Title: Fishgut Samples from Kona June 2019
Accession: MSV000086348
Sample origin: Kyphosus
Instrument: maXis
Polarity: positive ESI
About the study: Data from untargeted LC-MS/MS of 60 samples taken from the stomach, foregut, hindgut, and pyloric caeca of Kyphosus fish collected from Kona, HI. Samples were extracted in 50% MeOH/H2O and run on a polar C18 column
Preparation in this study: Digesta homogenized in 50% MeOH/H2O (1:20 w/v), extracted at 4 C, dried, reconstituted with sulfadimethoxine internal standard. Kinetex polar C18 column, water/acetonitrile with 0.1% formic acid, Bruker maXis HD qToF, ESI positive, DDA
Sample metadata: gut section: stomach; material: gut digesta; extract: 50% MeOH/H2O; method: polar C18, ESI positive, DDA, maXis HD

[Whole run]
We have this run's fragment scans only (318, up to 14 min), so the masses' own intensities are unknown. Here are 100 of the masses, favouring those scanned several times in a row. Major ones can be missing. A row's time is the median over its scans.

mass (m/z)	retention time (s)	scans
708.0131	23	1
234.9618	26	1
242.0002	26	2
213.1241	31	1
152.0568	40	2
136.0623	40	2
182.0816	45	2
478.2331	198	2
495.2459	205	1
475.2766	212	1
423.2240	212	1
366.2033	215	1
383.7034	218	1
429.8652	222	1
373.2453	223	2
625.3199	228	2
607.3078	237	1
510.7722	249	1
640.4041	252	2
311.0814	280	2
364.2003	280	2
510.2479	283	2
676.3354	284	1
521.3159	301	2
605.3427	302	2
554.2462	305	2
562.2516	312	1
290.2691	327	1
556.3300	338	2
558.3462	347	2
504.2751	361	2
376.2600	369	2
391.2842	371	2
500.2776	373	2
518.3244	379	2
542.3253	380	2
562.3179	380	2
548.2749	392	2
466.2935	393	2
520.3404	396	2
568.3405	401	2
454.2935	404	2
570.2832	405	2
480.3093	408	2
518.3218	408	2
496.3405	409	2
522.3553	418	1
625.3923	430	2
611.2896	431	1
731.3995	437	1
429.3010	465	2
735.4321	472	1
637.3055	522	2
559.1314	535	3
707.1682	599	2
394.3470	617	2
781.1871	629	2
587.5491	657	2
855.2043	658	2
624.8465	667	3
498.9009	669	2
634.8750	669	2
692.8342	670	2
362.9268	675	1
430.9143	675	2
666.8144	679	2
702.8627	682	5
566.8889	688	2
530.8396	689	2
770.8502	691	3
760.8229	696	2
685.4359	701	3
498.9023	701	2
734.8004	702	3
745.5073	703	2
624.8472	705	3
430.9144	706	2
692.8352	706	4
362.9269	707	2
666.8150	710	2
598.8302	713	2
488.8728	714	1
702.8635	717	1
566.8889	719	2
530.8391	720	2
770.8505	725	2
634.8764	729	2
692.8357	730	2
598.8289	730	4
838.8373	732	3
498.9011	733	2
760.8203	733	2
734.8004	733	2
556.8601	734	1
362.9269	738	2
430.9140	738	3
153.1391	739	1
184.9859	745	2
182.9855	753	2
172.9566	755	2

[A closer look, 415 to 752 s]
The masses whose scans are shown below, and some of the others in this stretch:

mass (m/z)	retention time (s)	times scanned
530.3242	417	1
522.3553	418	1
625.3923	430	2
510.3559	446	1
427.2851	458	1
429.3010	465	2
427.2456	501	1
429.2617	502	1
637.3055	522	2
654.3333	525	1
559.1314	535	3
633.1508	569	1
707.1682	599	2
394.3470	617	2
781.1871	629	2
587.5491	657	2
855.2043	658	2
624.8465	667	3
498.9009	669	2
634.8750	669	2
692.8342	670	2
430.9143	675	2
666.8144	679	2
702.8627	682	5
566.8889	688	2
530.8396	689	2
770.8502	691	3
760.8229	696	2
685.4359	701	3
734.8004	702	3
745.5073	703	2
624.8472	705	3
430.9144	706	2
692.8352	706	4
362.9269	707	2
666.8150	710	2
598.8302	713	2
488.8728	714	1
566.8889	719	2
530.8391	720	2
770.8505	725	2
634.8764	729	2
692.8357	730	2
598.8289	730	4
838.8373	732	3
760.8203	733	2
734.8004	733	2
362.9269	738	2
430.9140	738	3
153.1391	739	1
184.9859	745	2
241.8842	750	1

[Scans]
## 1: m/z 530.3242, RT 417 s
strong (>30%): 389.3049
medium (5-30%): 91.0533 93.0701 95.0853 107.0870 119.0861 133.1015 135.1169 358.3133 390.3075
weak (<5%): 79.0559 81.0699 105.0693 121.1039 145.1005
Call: LPE 22:4, C27H48NO7P, [M+H]+; lysophosphatidylethanolamine by its class-specific fragments. Double-bond position and branching are not determined.
Peak formulas, by exact mass:
  81.0699 C6H9+
  93.0701 C7H9+
  95.0853 C7H11+
  105.0693 C8H9+
  119.0861 C9H11+
  133.1015 C10H13+
  135.1169 C10H15+
  389.3049 C25H41O3+ (loss of C2H8NO4P)

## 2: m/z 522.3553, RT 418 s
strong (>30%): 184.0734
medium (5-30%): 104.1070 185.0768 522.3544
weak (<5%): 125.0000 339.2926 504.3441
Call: lysophosphatidylcholine; LPC 18:1; C26H52NO7P; [M+H]+. Double-bond position and branching are not determined.
Peak formulas, by exact mass:
  104.1070 C5H14NO+
  125.0000 C2H6O4P+
  184.0734 C5H15NO4P+
  522.3544 C26H53NO7P+ (precursor)

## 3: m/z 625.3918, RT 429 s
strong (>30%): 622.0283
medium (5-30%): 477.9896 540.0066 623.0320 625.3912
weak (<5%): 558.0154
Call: Best ion formula, uncertain: C34H57O10+. This spectrum alone may not be enough to confirm it. Much of the strong signal is not assigned to this ion.

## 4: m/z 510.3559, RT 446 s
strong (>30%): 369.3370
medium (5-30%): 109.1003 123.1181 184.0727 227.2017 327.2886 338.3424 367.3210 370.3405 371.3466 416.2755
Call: Ion formula C25H53NO7P+; adduct and structure open. Class: Glycerophospholipids.
Peak formulas, by exact mass:
  184.0727 C5H15NO4P+
  227.2017 C14H27O2+
  327.2886 C20H39O3+ (loss of C5H14NO4P)
  338.3424 C22H44NO+ (loss of C3H9O6P)
  367.3210 C23H43O3+
  369.3370 C23H45O3+ (loss of C2H8NO4P)

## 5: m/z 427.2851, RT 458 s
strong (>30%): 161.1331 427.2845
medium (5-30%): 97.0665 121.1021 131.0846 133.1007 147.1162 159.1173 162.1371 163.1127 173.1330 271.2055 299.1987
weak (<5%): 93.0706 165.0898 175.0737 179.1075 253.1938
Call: Small ions: 173.1330 C13H17+, 163.1127 C11H15O+, 161.1331 C12H17+, 159.1173 C12H15+, 133.1007 C10H13+, 121.1021 C9H13+.

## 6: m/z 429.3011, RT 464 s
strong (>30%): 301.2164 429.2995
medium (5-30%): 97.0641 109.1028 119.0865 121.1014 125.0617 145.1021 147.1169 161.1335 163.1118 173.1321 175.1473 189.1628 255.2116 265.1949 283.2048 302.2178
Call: Ion formula C27H41O4+; adduct and structure open.
Structure candidates for C27H40O4 [M+H]+, most likely first:
  CC(=O)OC1CC2C3(C)CCCC(C)(C)C3CCC2(C)C2CC=C(C=O)C(C=O)C12C: 0.12
  none of these: 0.88
Peak formulas, by exact mass:
  97.0641 C6H9O+
  119.0865 C9H11+
  121.1014 C9H13+
  145.1021 C11H13+
  147.1169 C11H15+
  161.1335 C12H17+
  163.1118 C11H15O+
  173.1321 C13H17+
  255.2116 C19H27+ (loss of C8H14O4)
  265.1949 C20H25+ (loss of C7H16O4)
  283.2048 C20H27O+ (loss of C7H14O3)
  301.2164 C20H29O2+ (loss of C7H12O2)
  429.2995 C27H41O4+ (precursor)

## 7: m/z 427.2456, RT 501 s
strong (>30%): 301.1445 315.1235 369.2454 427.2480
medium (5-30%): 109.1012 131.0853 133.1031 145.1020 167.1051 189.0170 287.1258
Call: Best ion formula, uncertain: C24H36NaO5+.
Structure candidates for C24H36O5 [M+Na]+, most likely first:
  CCOCC1=CC(OC(C)=O)C(C(C)=CC=CC(C)C=CCC(C)C)C(O)C1=O: 0.11
  none of these: 0.89
Peak formulas, by exact mass:
  109.1012 C8H13+
  131.0853 C10H11+
  145.1020 C11H13+
  167.1051 C8H16NaO2+
  189.0170 C8H6NaO4+
  287.1258 C15H20NaO4+ (loss of C9H16O)
  301.1445 C18H21O4+
  427.2480 C24H36NaO5+ (precursor)

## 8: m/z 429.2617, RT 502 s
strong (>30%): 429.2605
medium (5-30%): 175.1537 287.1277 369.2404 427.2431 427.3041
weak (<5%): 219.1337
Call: Best ion formula, uncertain: C24H38NaO5+.

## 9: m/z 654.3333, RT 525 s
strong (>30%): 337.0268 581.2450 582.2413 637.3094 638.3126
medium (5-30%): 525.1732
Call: Best ion formula, uncertain: C33H54NO8P2+. This spectrum alone may not be enough to confirm it.
Peak formulas, by exact mass:
  337.0268 C18H10O5P+
  581.2450 C29H43O8P2+ (loss of C4H11N)
  582.2413 C28H42NO8P2+ (loss of C5H12)
  637.3094 C33H51O8P2+ (loss of NH3)

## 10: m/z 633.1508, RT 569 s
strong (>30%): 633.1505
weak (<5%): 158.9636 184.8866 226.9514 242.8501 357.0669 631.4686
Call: Likely siloxane background ion. This scan alone may not settle the call.

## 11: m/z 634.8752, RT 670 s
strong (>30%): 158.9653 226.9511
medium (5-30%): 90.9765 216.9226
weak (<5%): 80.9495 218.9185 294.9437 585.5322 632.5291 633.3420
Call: Likely salt cluster ion.

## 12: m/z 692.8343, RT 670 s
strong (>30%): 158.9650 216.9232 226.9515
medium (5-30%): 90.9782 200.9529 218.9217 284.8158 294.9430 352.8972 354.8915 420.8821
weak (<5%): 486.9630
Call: Likely inorganic or metal-containing ion.

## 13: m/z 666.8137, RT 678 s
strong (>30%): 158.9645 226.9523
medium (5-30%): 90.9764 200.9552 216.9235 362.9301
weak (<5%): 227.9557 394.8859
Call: Likely inorganic or metal-containing ion.

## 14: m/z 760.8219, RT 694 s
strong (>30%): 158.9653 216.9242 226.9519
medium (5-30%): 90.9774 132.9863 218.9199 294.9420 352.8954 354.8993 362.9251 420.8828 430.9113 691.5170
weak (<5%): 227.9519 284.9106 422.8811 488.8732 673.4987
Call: Likely salt cluster ion: C10H10O20ClNa12+.

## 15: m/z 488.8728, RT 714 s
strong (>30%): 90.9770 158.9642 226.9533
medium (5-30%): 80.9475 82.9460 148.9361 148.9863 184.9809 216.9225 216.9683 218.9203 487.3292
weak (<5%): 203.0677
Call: Likely inorganic or metal-containing ion.

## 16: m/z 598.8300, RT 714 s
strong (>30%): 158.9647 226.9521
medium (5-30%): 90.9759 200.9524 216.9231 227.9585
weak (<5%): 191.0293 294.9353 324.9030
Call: Likely inorganic or metal-containing ion.

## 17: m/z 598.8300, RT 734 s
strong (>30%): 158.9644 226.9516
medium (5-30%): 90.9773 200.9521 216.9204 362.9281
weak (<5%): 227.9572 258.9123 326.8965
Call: Likely inorganic or metal-containing ion.

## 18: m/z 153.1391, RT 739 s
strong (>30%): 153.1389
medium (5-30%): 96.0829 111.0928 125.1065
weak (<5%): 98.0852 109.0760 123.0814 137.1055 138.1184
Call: Ion formula C9H17N2+; adduct and structure open. This scan alone may not settle the call.

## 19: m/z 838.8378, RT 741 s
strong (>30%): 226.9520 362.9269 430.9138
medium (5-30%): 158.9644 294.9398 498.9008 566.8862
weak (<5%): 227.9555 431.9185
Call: Likely salt cluster ion.

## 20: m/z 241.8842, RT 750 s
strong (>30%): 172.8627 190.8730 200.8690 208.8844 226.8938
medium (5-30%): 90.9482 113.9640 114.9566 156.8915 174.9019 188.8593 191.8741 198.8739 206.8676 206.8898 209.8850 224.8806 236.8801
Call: Likely inorganic or metal-containing ion.

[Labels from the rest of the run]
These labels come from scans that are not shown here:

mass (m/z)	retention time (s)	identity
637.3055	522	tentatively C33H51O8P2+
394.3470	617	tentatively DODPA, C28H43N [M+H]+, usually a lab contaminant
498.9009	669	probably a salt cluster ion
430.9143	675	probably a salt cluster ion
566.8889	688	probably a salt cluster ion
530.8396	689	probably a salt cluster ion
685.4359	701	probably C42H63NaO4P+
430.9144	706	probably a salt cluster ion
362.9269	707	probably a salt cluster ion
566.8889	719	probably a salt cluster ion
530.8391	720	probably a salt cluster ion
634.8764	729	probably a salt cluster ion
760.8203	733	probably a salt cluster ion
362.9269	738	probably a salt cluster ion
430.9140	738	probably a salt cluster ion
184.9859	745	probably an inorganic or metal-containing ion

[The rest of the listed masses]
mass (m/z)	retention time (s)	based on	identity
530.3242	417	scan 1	LPE 22:4, C27H48NO7P [M+H]+
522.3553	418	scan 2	LPC 18:1, C26H52NO7P [M+H]+
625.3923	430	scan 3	tentatively C34H57O10+ (the spectrum may be mixed)
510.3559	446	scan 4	C25H53NO7P+
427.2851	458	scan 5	unknown
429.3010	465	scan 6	C27H41O4+
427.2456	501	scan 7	tentatively C24H36NaO5+
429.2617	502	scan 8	tentatively C24H38NaO5+
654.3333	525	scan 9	tentatively C33H54NO8P2+
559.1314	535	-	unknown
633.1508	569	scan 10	probably a siloxane background ion
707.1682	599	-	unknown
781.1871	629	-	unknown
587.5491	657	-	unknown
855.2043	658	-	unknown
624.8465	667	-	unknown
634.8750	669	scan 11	probably a salt cluster ion
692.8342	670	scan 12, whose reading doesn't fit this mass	unknown
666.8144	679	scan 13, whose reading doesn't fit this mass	unknown
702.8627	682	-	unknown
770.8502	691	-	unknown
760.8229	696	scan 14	probably a salt cluster ion
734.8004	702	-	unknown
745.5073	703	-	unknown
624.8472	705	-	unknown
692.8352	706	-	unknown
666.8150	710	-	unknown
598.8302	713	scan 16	probably an inorganic or metal-containing ion
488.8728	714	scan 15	probably an inorganic or metal-containing ion
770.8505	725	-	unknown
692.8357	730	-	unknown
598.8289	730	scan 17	probably an inorganic or metal-containing ion
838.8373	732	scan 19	probably a salt cluster ion
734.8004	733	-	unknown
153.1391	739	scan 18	probably C9H17N2+
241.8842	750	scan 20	probably an inorganic or metal-containing ion